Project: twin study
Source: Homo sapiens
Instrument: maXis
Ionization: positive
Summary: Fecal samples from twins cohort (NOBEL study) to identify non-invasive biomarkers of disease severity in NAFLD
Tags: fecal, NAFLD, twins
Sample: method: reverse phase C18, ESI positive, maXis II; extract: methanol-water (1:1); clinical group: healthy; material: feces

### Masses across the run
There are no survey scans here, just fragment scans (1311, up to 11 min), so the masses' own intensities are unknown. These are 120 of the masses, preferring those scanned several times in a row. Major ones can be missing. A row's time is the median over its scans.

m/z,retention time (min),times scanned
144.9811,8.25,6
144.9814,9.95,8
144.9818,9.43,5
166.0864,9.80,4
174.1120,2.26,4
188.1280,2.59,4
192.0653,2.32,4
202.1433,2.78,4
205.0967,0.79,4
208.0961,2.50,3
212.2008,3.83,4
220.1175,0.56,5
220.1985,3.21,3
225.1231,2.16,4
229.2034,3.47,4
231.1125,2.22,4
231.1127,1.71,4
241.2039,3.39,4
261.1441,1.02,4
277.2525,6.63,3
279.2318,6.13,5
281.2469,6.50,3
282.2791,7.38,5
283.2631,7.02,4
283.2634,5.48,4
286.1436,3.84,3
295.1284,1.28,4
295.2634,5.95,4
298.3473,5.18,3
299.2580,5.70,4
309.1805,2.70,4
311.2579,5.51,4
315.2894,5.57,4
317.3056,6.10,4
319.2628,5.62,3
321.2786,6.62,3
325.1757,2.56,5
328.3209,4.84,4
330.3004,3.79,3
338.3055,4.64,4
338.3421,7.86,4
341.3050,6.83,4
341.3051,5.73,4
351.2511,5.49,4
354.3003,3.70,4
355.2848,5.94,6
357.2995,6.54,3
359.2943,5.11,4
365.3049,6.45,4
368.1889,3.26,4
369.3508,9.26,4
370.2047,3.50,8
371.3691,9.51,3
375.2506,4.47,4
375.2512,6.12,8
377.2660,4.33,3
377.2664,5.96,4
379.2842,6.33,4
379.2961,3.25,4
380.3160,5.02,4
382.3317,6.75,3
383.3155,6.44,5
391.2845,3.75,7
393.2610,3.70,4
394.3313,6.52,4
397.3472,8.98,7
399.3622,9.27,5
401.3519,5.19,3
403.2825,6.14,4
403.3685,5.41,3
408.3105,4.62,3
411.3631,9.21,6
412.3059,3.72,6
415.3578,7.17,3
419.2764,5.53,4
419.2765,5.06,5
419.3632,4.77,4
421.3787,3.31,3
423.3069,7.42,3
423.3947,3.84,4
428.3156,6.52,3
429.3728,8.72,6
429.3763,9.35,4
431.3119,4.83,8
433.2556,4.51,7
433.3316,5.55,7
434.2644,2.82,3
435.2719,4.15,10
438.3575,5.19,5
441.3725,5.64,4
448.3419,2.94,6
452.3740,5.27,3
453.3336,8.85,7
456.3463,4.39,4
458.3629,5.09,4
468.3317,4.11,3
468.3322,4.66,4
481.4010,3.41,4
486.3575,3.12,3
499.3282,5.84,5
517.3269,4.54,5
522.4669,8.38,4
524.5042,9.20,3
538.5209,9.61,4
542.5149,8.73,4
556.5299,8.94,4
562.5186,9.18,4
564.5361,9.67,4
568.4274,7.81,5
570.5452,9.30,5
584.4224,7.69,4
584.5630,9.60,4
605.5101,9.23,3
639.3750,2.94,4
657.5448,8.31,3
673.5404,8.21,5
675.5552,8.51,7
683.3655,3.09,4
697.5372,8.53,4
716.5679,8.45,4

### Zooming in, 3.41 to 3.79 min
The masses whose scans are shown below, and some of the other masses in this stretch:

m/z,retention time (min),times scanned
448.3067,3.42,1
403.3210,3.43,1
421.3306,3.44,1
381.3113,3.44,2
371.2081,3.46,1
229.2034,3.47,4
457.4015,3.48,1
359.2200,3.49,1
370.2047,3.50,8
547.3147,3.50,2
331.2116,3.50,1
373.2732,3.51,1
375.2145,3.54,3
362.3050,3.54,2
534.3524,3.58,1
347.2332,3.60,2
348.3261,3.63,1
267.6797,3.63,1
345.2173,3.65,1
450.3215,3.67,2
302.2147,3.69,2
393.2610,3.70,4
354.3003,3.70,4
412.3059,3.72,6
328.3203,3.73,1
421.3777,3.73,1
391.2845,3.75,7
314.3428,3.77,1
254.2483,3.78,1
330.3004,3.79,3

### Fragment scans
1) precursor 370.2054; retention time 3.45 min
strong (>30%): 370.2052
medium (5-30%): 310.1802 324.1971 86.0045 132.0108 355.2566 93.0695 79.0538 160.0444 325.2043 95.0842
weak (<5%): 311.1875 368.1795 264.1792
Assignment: Best ion formula, uncertain: C19H32NO4S+.
Assigned peaks:
- 370.2052 precursor
- 325.2043 C18H31NO2S+•
- 324.1971 C18H30NO2S+ (loss of CH2O2)
- 310.1802 C17H28NO2S+ (loss of C2H4O2)
- 132.0108 C4H6NO2S+
- 95.0842 C7H11+
- 93.0695 C7H9+
- 86.0045 C3H4NS+
- 79.0538 C6H7+

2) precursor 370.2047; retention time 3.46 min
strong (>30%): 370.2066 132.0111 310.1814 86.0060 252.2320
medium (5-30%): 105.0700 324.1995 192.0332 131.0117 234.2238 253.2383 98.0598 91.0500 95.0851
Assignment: Neutral losses: CH2O2 to 324.1995, C2H4O2 to 310.1814. Formula candidates: C19H32NO4S+, score 0.61. The first would be C19H31NO4S as [M+H]+. Under C19H32NO4S+: peaks explained: 324.1995 C18H30NO2S+, 310.1814 C17H28NO2S+, 252.2320 C16H30NO+, 132.0111 C4H6NO2S+, 105.0700 C8H9+, 98.0598 C5H8NO+, 95.0851 C7H11+, 86.0060 C3H4NS+.

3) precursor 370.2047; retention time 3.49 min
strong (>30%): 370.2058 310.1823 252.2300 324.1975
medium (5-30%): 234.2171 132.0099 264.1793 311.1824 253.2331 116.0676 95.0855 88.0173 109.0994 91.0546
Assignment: Best ion formula, uncertain: C19H32NO4S+.
Assigned peaks:
- 370.2058 precursor
- 324.1975 C18H30NO2S+ (loss of CH2O2)
- 310.1823 C17H28NO2S+ (loss of C2H4O2)
- 252.2300 C16H30NO+ (loss of C3H2O3S)
- 132.0099 C4H6NO2S+
- 95.0855 C7H11+
- 91.0546 C7H7+

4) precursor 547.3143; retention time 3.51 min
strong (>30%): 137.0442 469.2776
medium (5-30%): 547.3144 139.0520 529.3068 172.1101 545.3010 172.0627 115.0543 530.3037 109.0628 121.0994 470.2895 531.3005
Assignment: Small ions: 115.0543 C9H7+.

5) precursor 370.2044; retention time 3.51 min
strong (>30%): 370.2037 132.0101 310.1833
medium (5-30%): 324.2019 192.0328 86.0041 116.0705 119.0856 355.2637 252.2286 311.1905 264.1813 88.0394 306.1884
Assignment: Best ion formula, uncertain: C19H32NO4S+.
Assigned peaks:
- 370.2037 precursor
- 311.1905 C17H29NO2S+•
- 310.1833 C17H28NO2S+ (loss of C2H4O2)
- 306.1884 C18H28NOS+ (loss of CH2O2 + H2O)
- 192.0328 C6H10NO4S+ (loss of C13H22)
- 132.0101 C4H6NO2S+
- 119.0856 C9H11+
- 116.0705 C5H10NO2+
- 88.0394 C3H6NO2+

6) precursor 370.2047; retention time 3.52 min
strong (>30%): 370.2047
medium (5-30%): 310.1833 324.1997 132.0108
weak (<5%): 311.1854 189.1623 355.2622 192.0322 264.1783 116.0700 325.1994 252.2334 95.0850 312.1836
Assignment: C19H32NO4S+; most likely C19H31NO4S as [M+H]+. No structure assigned. Likely class: Carboxylic acids and derivatives.
Assigned peaks:
- 370.2047 precursor
- 324.1997 C18H30NO2S+ (loss of CH2O2)
- 310.1833 C17H28NO2S+ (loss of C2H4O2)
- 264.1783 C16H26NS+ (loss of C3H6O4)
- 192.0322 C6H10NO4S+ (loss of C13H22)
- 189.1623 C14H21+ (loss of C5H11NO4S)
- 132.0108 C4H6NO2S+
- 116.0700 C5H10NO2+
- 95.0850 C7H11+

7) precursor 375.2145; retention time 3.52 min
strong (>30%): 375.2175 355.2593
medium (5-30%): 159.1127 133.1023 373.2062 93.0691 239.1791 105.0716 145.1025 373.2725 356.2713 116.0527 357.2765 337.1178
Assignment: Small ions: 93.0691 C7H9+.

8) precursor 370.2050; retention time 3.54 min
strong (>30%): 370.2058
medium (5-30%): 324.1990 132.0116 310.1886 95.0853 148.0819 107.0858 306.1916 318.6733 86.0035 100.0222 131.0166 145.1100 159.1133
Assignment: Best ion formula, uncertain: C19H32NO4S+. A better scan would help confirm this.

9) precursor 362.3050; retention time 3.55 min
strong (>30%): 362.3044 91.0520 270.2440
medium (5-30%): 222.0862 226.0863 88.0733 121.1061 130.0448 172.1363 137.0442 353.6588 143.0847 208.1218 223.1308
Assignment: Best ion formula, uncertain: C23H40NO2+. Much of the strong signal is not assigned to this ion.

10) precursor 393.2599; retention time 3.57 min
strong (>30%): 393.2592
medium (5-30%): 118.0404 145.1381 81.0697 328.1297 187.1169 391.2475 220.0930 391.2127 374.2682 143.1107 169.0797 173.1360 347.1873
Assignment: Best ion formula, uncertain: C23H37O5+. A better scan would help confirm this.

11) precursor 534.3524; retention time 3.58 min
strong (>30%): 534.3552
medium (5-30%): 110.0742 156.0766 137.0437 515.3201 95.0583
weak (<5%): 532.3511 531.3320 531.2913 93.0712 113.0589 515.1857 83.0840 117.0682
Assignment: Small ions: 83.0840 C6H11+.

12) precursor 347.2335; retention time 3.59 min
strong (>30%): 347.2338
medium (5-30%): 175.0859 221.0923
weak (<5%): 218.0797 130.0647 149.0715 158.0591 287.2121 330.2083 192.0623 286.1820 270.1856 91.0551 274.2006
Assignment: The ion is C20H31N2O3+.
Assigned peaks:
- 347.2338 precursor
- 287.2121 C18H27N2O+ (loss of C2H4O2)
- 270.1856 C18H24NO+ (loss of C2H7NO2)
- 221.0923 C11H13N2O3+ (loss of C9H18)
- 218.0797 C12H12NO3+ (loss of C8H19N)
- 175.0859 C10H11N2O+ (loss of C10H20O2)
- 158.0591 C10H8NO+ (loss of C10H23NO2)
- 149.0715 C8H9N2O+ (loss of C12H22O2)
- 130.0647 C9H8N+

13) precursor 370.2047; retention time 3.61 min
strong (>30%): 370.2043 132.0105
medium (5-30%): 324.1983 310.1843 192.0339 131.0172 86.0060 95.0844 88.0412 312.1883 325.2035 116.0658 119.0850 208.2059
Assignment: Best ion formula, uncertain: C19H32NO4S+.
Assigned peaks:
- 370.2043 precursor
- 324.1983 C18H30NO2S+ (loss of CH2O2)
- 310.1843 C17H28NO2S+ (loss of C2H4O2)
- 208.2059 C14H26N+ (loss of C5H6O4S)
- 132.0105 C4H6NO2S+
- 119.0850 C9H11+
- 95.0844 C7H11+
- 86.0060 C3H4NS+

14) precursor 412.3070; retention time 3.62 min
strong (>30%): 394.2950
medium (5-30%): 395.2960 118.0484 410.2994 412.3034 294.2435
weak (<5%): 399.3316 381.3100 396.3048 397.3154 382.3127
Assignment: Best ion formula, uncertain: C23H42NO5+. A better scan would help confirm this.
Assigned peaks:
- 412.3034 precursor
- 394.2950 C23H40NO4+ (loss of H2O)
- 294.2435 C18H32NO2+ (loss of C5H10O3)
- 118.0484 C4H8NO3+

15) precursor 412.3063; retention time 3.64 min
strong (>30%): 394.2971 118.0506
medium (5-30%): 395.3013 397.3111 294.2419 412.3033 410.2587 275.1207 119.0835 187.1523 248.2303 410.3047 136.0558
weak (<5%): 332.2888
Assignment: Best ion formula, uncertain: C23H42NO5+. A better scan would help confirm this.

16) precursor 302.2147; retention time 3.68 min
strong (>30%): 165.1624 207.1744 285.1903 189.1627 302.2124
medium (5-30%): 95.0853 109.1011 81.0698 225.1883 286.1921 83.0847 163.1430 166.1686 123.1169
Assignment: The ion is C16H32NO2S+.
Assigned peaks:
- 302.2124 precursor
- 207.1744 C14H23O+
- 189.1627 C14H21+
- 165.1624 C12H21+ (loss of C4H11NO2S)
- 123.1169 C9H15+ (loss of C7H17NO2S)
- 109.1011 C8H13+ (loss of C8H19NO2S)
- 95.0853 C7H11+
- 83.0847 C6H11+
- 81.0698 C6H9+

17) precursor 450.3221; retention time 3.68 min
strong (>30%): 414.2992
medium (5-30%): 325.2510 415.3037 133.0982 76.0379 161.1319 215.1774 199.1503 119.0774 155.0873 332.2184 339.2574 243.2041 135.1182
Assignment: C26H44NO5+; most likely C26H43NO5 as [M+H]+. No structure assigned. Likely class: Steroids and steroid derivatives.
Ranked candidates for C26H43NO5 [M+H]+:
- glycodeoxycholic acid, CC(CCC(=O)NCC(=O)O)C1CCC2C3CCC4CC(O)CCC4(C)C3CC(O)C12C, p=0.26
- something else, p=0.74
Assigned peaks:
- 414.2992 C26H40NO3+ (loss of 2 H2O)
- 332.2184 C20H30NO3+ (loss of C6H14O2)
- 325.2510 C23H33O+
- 215.1774 C16H23+
- 161.1319 C12H17+
- 76.0379 C2H6NO2+

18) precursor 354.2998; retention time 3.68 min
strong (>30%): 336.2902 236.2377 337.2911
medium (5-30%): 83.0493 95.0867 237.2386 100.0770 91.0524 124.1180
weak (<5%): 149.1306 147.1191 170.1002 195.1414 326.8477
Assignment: C21H40NO3+; most likely C21H39NO3 as [M+H]+. No structure assigned. A better scan would help confirm this.
Assigned peaks:
- 336.2902 C21H38NO2+ (loss of H2O)
- 236.2377 C16H30N+ (loss of C5H10O3)
- 83.0493 C5H7O+

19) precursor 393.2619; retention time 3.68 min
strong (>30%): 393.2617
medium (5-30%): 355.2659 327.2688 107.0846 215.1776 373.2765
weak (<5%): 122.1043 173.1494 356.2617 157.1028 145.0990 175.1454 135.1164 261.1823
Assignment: Best ion formula, uncertain: C23H37O5+. A better scan would help confirm this.

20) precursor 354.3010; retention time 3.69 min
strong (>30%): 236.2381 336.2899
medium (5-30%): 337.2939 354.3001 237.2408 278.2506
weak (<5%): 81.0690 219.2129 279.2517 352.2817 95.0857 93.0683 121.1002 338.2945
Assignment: The ion is C21H40NO3+. A better scan would help confirm this.

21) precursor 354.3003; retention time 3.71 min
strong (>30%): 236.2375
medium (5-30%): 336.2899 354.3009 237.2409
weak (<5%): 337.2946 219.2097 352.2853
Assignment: C21H40NO3+; most likely C21H39NO3 as [M+H]+. No structure assigned.
Assigned peaks:
- 354.3009 precursor
- 336.2899 C21H38NO2+ (loss of H2O)
- 236.2375 C16H30N+ (loss of C5H10O3)

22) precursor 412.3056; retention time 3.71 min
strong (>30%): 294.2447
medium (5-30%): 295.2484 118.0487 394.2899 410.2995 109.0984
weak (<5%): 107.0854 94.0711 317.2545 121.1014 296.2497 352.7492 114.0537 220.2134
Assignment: Best ion formula, uncertain: C23H42NO5+.

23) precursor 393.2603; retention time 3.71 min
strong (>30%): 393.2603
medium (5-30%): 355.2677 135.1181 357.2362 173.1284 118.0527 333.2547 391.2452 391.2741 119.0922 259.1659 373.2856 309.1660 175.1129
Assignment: Neutral losses: 2 H2O to 357.2362.

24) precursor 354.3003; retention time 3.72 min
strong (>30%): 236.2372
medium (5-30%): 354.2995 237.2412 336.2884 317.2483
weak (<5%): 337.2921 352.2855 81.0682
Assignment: C21H40NO3+; most likely C21H39NO3 as [M+H]+. No structure assigned.
Assigned peaks:
- 354.2995 precursor
- 336.2884 C21H38NO2+ (loss of H2O)
- 236.2372 C16H30N+ (loss of C5H10O3)

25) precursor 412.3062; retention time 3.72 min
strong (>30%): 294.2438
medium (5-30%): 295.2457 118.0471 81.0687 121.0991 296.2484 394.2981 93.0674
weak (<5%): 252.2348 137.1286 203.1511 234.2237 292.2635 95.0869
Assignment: The ion is C23H42NO5+. A better scan would help confirm this.

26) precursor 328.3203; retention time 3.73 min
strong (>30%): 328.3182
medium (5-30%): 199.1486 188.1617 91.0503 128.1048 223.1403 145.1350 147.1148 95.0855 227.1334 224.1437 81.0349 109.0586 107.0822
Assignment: Best ion formula, uncertain: C20H42NO2+.

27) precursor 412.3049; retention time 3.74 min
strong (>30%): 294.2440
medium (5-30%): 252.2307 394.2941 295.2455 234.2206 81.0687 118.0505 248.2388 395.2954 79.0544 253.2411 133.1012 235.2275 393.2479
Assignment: The ion is C23H42NO5+. A better scan would help confirm this.

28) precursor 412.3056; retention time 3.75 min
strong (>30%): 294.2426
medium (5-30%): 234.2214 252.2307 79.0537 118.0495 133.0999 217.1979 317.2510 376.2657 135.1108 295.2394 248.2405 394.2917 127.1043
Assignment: The ion is C23H42NO5+.
Ranked candidates:
- Gemeprost, CCCCC(C)(C)C(O)C=CC1C(O)CC(=O)C1CCCCC=CC(=O)OC as [M+NH4]+, p=0.10
- CC(C)C(CC1OC(C)(C)N(C(=O)OC(C)(C)C)C1CC1CCCCC1)C(=O)O as [M+H]+, p=0.03
- something else, p=0.87
Assigned peaks:
- 394.2917 C23H40NO4+ (loss of H2O)
- 295.2394 C22H31+
- 294.2426 C18H32NO2+ (loss of C5H10O3)
- 252.2307 C16H30NO+ (loss of C7H12O4)
- 234.2214 C16H28N+ (loss of C7H14O5)
- 133.0999 C10H13+
- 118.0495 C4H8NO3+
- 79.0537 C6H7+

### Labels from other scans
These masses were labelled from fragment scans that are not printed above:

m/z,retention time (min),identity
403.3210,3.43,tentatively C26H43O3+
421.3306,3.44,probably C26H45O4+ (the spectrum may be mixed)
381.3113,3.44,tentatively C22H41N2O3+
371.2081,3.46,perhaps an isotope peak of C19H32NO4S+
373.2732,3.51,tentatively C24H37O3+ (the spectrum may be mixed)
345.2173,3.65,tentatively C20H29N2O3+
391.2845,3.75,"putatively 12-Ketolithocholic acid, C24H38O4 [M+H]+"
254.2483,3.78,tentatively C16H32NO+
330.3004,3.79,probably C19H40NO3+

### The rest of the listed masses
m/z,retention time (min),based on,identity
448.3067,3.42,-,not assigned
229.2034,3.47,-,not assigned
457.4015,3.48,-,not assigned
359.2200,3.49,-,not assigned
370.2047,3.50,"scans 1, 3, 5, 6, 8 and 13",probably C19H31NO4S [M+H]+
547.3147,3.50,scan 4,not assigned
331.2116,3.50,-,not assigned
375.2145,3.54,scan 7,not assigned
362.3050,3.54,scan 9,tentatively C23H40NO2+ (the spectrum may be mixed)
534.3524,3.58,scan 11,not assigned
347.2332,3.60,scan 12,C20H31N2O3+
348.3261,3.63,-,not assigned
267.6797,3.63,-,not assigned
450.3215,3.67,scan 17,probably C26H43NO5 [M+H]+
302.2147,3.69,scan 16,C16H32NO2S+
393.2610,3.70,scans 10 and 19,tentatively C23H37O5+
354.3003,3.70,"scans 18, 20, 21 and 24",probably C21H39NO3 [M+H]+
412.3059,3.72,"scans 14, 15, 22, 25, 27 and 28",tentatively C23H42NO5+
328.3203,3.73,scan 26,tentatively C20H42NO2+
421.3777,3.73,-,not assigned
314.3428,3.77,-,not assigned